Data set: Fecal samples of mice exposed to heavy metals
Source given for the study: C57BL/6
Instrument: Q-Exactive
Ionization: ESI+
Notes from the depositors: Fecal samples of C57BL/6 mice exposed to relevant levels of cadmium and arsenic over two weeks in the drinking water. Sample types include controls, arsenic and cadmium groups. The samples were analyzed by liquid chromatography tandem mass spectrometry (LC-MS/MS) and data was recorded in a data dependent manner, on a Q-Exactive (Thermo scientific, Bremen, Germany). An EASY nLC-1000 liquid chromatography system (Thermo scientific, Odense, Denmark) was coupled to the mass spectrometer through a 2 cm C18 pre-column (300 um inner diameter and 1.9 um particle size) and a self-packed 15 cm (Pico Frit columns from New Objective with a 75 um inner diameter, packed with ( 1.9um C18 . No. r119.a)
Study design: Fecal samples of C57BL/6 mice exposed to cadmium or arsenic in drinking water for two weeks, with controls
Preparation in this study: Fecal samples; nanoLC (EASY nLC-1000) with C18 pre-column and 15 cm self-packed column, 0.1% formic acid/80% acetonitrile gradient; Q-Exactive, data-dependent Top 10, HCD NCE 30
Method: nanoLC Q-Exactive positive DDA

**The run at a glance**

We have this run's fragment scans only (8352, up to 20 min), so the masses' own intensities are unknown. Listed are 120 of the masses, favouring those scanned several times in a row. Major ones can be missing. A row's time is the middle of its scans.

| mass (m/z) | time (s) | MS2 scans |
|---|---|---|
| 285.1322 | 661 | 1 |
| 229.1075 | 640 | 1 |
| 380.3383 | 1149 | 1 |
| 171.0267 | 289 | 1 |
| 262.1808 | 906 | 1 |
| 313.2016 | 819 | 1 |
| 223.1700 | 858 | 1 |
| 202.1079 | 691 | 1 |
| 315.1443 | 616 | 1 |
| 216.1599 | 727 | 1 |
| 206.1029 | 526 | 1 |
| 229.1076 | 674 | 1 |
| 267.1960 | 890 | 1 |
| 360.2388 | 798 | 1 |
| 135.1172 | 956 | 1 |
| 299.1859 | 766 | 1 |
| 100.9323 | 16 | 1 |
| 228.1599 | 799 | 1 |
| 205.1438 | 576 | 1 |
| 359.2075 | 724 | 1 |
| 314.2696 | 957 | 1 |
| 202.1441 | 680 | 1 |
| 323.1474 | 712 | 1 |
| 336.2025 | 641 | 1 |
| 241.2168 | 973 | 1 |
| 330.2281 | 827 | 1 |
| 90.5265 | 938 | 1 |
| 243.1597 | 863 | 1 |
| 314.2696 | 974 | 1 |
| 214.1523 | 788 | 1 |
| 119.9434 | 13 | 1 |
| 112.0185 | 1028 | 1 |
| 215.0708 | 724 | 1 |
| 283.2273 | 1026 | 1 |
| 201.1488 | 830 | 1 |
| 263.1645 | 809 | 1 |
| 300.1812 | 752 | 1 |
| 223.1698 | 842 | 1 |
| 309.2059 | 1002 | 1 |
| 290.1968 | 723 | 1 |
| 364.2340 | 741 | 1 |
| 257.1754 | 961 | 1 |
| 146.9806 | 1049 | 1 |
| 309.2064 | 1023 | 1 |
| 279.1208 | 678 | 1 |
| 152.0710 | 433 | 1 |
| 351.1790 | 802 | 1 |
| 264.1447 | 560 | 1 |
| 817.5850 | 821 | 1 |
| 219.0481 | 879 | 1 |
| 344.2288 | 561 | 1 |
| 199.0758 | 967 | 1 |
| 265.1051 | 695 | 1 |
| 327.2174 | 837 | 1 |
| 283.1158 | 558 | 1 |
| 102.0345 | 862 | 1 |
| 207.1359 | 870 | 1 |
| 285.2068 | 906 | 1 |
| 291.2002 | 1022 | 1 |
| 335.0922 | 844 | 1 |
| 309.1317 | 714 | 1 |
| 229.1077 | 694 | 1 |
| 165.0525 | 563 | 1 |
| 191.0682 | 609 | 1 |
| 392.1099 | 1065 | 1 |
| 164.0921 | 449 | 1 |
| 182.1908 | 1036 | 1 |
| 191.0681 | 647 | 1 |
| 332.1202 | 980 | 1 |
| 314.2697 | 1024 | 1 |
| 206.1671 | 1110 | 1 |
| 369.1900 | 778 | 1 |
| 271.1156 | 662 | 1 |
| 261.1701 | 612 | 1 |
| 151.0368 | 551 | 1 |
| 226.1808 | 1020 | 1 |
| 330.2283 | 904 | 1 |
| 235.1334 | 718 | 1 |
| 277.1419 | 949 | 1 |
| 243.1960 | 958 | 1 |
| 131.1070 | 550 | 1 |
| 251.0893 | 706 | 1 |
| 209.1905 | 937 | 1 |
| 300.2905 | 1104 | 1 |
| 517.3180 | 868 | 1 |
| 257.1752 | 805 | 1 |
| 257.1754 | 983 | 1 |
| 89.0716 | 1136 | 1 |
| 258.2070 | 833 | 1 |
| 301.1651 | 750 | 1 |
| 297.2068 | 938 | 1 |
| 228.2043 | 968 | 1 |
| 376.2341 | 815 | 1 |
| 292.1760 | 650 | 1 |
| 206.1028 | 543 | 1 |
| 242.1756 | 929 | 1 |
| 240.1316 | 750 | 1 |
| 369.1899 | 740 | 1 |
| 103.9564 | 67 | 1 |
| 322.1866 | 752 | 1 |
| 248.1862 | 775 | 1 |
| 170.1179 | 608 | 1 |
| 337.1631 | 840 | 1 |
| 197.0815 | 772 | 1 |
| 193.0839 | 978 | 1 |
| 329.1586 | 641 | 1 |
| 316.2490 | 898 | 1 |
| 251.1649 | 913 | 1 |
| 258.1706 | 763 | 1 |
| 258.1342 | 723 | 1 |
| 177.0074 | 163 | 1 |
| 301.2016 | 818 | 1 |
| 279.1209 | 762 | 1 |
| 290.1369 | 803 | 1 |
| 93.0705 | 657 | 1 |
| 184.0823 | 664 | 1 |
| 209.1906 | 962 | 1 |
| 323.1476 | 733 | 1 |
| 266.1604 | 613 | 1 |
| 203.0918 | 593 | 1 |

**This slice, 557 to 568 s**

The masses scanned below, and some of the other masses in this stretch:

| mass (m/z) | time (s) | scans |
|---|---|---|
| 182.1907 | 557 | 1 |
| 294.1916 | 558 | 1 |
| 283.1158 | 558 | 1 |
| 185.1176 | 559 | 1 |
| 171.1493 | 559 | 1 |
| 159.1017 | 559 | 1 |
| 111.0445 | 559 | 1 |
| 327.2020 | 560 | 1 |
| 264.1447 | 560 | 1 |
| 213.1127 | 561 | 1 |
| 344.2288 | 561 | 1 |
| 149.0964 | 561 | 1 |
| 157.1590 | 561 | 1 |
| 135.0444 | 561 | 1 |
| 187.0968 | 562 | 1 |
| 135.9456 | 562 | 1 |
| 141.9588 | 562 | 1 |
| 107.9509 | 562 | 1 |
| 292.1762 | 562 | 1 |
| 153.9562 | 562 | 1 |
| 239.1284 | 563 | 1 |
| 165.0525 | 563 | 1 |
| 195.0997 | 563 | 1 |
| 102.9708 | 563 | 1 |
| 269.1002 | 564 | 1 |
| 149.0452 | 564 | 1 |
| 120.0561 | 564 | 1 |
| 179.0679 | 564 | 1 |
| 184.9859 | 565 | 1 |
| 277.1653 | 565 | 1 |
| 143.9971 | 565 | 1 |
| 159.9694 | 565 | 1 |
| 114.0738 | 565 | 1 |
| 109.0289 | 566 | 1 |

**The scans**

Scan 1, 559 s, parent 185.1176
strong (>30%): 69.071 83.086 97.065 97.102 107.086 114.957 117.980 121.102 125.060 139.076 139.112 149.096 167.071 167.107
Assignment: Ion C10H17O3+, likely [M+H]+ of C10H16O3; structure open.
Annotated peaks:
69.071 = C5H9+
83.086 = C6H11+
97.065 = C6H9O+
97.102 = C7H13+
107.086 = C8H11+
121.102 = C9H13+
125.060 = C7H9O2+
139.076 = C8H11O2+
139.112 = C9H15O+
149.096 = C10H13O+
167.107 = C10H15O2+

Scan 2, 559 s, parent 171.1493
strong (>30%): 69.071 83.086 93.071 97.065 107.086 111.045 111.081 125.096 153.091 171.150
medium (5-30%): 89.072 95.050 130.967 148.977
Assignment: Best ion formula, uncertain: C9H19N2O+. May be an in-source fragment.
Annotated peaks:
69.071 = C5H9+
83.086 = C6H11+
89.072 = C3H9N2O+
93.071 = C7H9+
97.065 = C6H9O+
107.086 = C8H11+
111.081 = C7H11O+
125.096 = C8H13O+
171.150 = C9H19N2O+ (precursor)

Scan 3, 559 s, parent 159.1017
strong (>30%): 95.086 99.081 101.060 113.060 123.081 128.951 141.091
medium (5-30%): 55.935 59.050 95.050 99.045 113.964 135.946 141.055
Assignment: Ion C8H15O3+, likely [M+H]+ of C8H14O3; structure open.
Annotated peaks:
59.050 = C3H7O+
95.050 = C6H7O+
95.086 = C7H11+
99.045 = C5H7O2+
99.081 = C6H11O+
101.060 = C5H9O2+
113.060 = C6H9O2+
141.091 = C8H13O2+

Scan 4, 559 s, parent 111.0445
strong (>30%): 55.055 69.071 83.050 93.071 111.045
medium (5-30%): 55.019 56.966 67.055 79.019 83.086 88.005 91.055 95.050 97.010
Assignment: Ion C6H7O2+, likely [M+H]+ of C6H6O2; structure open.

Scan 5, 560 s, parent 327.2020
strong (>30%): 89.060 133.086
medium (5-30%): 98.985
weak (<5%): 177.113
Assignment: [M+H]+ of C14H30O8: heptaethylene glycol, OCCOCCOCCOCCOCCOCCOCCO. Likely class: Organooxygen compounds.
Structure candidates for C14H30O8 [M+H]+, most likely first:
0.96 heptaethylene glycol, OCCOCCOCCOCCOCCOCCOCCO
0.04 something else
Annotated peaks:
89.060 = C4H9O2+ (piece *CCOCCO)
133.086 = C6H13O3+ (piece *CCOCCOCCO)
177.113 = C8H17O4+ (piece *CCOCCOCCOCCO)

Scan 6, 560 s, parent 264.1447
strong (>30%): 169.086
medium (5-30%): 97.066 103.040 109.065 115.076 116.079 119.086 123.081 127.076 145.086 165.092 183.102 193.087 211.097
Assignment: Ion C11H22NO6+, likely [M+NH4]+ of C11H18O6; structure open.
Annotated peaks:
97.066 = C6H9O+
103.040 = C4H7O3+
109.065 = C7H9O+
115.076 = C6H11O2+
119.086 = C9H11+
127.076 = C7H11O2+
145.086 = C7H13O3+
165.092 = C10H13O2+
169.086 = C9H13O3+
183.102 = C10H15O3+
193.087 = C11H13O3+

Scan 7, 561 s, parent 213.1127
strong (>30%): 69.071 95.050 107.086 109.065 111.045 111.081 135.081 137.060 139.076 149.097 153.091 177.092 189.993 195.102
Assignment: Ion formula C11H17O4+; adduct and structure open. A better scan would help confirm this.
Annotated peaks:
69.071 = C5H9+
95.050 = C6H7O+
107.086 = C8H11+
109.065 = C7H9O+
111.045 = C6H7O2+
111.081 = C7H11O+
135.081 = C9H11O+
137.060 = C8H9O2+
139.076 = C8H11O2+
149.097 = C10H13O+
153.091 = C9H13O2+
177.092 = C11H13O2+
195.102 = C11H15O3+

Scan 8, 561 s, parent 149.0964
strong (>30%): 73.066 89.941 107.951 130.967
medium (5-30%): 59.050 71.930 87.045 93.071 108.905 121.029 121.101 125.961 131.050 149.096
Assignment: Ion formula C10H13O+; adduct and structure open. A better scan would help confirm this.

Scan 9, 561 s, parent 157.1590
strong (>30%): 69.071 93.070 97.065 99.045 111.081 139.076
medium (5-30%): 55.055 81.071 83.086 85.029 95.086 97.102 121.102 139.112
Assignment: Ion formula C10H21O+; adduct and structure open. Much of the strong signal is not assigned to this ion.

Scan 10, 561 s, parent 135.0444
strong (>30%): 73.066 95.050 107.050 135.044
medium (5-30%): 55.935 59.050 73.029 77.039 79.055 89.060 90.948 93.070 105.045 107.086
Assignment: Ion formula C8H7O2+; adduct and structure open.
Annotated peaks:
77.039 = C6H5+
79.055 = C6H7+
107.050 = C7H7O+
135.044 = C8H7O2+ (precursor)

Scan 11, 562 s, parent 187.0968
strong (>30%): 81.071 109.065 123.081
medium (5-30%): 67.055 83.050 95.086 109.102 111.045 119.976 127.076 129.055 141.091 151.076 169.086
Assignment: Ion formula C9H15O4+; adduct and structure open.
Annotated peaks:
67.055 = C5H7+
81.071 = C6H9+
83.050 = C5H7O+
95.086 = C7H11+
109.065 = C7H9O+
109.102 = C8H13+
111.045 = C6H7O2+
127.076 = C7H11O2+
129.055 = C6H9O3+
141.091 = C8H13O2+
151.076 = C9H11O2+
169.086 = C9H13O3+

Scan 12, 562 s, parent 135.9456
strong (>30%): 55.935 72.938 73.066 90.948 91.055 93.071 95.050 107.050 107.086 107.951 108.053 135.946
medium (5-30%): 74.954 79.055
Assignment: Likely inorganic or metal-containing ion.

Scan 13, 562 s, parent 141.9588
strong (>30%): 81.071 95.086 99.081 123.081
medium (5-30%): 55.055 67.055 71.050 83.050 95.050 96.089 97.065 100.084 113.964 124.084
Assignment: Likely iron adduct ion: FeC3H4NO2+. A better scan would help confirm this.

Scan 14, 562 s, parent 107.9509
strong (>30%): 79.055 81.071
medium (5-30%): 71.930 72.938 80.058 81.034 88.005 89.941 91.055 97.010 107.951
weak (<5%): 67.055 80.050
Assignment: Likely iron adduct ion: FeH4O3+.

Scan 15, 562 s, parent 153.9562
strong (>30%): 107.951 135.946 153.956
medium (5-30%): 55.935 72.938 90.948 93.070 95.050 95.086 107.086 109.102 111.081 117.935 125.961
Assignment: Likely inorganic or metal-containing ion.

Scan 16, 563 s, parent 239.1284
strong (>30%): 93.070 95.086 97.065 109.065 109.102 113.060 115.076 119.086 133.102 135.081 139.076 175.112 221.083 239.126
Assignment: Ion formula C13H19O4+; adduct and structure open.
Annotated peaks:
93.070 = C7H9+
95.086 = C7H11+
97.065 = C6H9O+
109.065 = C7H9O+
109.102 = C8H13+
113.060 = C6H9O2+
115.076 = C6H11O2+
119.086 = C9H11+
133.102 = C10H13+
135.081 = C9H11O+
139.076 = C8H11O2+
175.112 = C12H15O+

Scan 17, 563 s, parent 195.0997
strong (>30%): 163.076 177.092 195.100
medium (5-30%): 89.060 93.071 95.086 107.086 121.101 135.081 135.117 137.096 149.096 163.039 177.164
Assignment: Ion C9H16NaO3+, likely [M+Na]+ of C9H16O3; structure open.
Annotated peaks:
89.060 = C4H9O2+
93.071 = C7H9+
95.086 = C7H11+
107.086 = C8H11+
121.101 = C9H13+
135.081 = C9H11O+
137.096 = C9H13O+
195.100 = C9H16NaO3+ (precursor)

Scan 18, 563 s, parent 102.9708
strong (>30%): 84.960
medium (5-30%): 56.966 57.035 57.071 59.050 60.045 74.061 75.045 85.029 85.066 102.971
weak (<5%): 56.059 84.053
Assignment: Precursor loses H2O to 84.960, CH2O2 to 56.966.

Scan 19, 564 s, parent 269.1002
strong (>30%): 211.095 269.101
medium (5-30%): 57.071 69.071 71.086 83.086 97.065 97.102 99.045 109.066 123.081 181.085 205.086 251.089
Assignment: Elutes with scan 6, and the two masses fit one molecule, C11H18O6, as [M+NH4]+ there and [M+Na]+ here. That would make the ion C11H18NaO6+.
Annotated peaks:
57.071 = C4H9+
69.071 = C5H9+
71.086 = C5H11+
83.086 = C6H11+
97.065 = C6H9O+
97.102 = C7H13+
99.045 = C5H7O2+
109.066 = C7H9O+
181.085 = C8H14NaO3+
211.095 = C9H16NaO4+
269.101 = C11H18NaO6+ (precursor)

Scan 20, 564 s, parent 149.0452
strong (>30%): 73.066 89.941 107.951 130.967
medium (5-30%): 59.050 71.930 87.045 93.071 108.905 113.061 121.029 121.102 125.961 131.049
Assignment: Low-mass fragments fit 87.045 C4H7O2+, 73.066 C4H9O+, 59.050 C3H7O+.

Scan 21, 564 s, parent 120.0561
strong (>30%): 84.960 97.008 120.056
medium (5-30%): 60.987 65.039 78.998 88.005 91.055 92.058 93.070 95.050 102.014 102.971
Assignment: Best ion formula, uncertain: C6H6N3+.

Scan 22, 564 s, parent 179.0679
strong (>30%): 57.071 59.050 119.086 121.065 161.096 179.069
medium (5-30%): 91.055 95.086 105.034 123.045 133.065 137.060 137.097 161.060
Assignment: Best ion formula, uncertain: C8H12NaO3+.
Annotated peaks:
57.071 = C4H9+
59.050 = C3H7O+
91.055 = C7H7+
95.086 = C7H11+
105.034 = C7H5O+
121.065 = C8H9O+
123.045 = C7H7O2+
137.060 = C8H9O2+
179.069 = C8H12NaO3+ (precursor)

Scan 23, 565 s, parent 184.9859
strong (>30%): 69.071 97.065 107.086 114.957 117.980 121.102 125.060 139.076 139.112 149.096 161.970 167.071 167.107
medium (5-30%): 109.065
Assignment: No confident match or formula.

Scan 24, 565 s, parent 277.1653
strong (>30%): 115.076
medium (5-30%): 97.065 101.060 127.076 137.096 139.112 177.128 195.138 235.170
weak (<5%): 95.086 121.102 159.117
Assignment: Ion C13H25O6+, likely [M+H]+ of C13H24O6; structure open.
Annotated peaks:
95.086 = C7H11+
97.065 = C6H9O+
101.060 = C5H9O2+
115.076 = C6H11O2+
121.102 = C9H13+
127.076 = C7H11O2+
137.096 = C9H13O+
139.112 = C9H15O+
159.117 = C12H15+
177.128 = C12H17O+
195.138 = C12H19O2+

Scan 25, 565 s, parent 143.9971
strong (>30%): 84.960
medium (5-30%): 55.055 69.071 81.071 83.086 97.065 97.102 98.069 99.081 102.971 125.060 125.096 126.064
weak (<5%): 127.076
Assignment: Unknown.

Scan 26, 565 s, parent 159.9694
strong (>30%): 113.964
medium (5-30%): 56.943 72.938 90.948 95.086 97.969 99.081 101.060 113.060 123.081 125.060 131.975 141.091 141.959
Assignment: Best ion formula, uncertain: C4H2NO4S+. The call may need more than this one scan.

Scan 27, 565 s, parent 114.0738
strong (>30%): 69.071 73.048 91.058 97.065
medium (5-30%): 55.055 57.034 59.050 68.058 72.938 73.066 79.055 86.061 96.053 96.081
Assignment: Unassigned.

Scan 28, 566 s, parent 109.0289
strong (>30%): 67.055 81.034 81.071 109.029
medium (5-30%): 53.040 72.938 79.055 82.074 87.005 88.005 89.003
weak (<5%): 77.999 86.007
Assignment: Ion formula C6H5O2+; adduct and structure open.

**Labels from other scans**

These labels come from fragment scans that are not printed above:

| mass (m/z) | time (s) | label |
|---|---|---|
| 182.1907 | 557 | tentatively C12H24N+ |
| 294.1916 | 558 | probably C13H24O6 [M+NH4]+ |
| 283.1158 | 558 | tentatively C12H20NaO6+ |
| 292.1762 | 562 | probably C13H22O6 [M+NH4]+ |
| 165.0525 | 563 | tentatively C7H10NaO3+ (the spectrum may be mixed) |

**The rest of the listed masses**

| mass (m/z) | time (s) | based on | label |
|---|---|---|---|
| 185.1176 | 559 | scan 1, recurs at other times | probably C10H16O3 [M+H]+ (perhaps background, or a peak's tail) |
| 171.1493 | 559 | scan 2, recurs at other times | tentatively C9H19N2O+ (perhaps background, or a peak's tail) |
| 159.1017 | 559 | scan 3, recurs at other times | probably C8H14O3 [M+H]+ (perhaps background, or a peak's tail) |
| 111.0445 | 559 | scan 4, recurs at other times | probably C6H6O2 [M+H]+ (perhaps background, or a peak's tail) |
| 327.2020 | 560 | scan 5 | heptaethylene glycol, C14H30O8 [M+H]+, usually a lab contaminant |
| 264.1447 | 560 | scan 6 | probably C11H18O6 [M+NH4]+ |
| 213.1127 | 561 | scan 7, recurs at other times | probably C11H17O4+ (perhaps background, or a peak's tail) |
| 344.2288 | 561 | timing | probably [M+NH4]+ of the molecule that gives 327.2020 (heptaethylene glycol), usually a lab contaminant |
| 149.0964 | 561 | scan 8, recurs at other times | probably C10H13O+ (perhaps background, or a peak's tail) |
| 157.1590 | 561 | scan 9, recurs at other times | probably C10H21O+ (the spectrum may be mixed) (perhaps background, or a peak's tail) |
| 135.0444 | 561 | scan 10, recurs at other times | C8H7O2+ (perhaps background, or a peak's tail) |
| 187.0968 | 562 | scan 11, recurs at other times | C9H15O4+ (perhaps background, or a peak's tail) |
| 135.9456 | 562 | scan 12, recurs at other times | probably an inorganic or metal-containing ion (perhaps background, or a peak's tail) |
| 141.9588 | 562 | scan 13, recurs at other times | probably an iron adduct ion (perhaps background, or a peak's tail) |
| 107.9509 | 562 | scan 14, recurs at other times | probably an iron adduct ion (perhaps background, or a peak's tail) |
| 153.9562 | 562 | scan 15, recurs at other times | probably an inorganic or metal-containing ion (perhaps background, or a peak's tail) |
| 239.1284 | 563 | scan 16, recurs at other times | C13H19O4+ (perhaps background, or a peak's tail) |
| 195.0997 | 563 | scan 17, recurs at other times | probably C9H16O3 [M+Na]+ (perhaps background, or a peak's tail) |
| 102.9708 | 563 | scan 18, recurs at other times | unknown (perhaps background, or a peak's tail) |
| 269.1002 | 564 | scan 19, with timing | probably [M+Na]+ of the molecule that gives 264.1447 (C11H18O6) |
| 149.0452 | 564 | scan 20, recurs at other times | unknown (perhaps background, or a peak's tail) |
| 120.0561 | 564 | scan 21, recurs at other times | tentatively C6H6N3+ (perhaps background, or a peak's tail) |
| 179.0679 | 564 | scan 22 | tentatively C8H12NaO3+ |
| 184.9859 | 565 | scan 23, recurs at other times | unknown (perhaps background, or a peak's tail) |
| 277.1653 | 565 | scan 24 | probably C13H24O6 [M+H]+ |
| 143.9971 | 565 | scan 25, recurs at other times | unknown (perhaps background, or a peak's tail) |
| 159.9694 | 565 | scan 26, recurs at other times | tentatively C4H2NO4S+ (perhaps background, or a peak's tail) |
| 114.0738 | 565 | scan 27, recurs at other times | unknown (perhaps background, or a peak's tail) |
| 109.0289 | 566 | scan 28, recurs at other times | probably C6H5O2+ (perhaps background, or a peak's tail) |

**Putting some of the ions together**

- At 560 s, 2 masses probably come from one molecule, heptaethylene glycol (C14H30O8), usually a lab contaminant: 327.2020 [M+H]+ and 344.2288 [M+NH4]+.
- At 560 s, 2 masses probably come from one molecule, C11H18O6: 264.1447 [M+NH4]+ and 269.1002 [M+Na]+.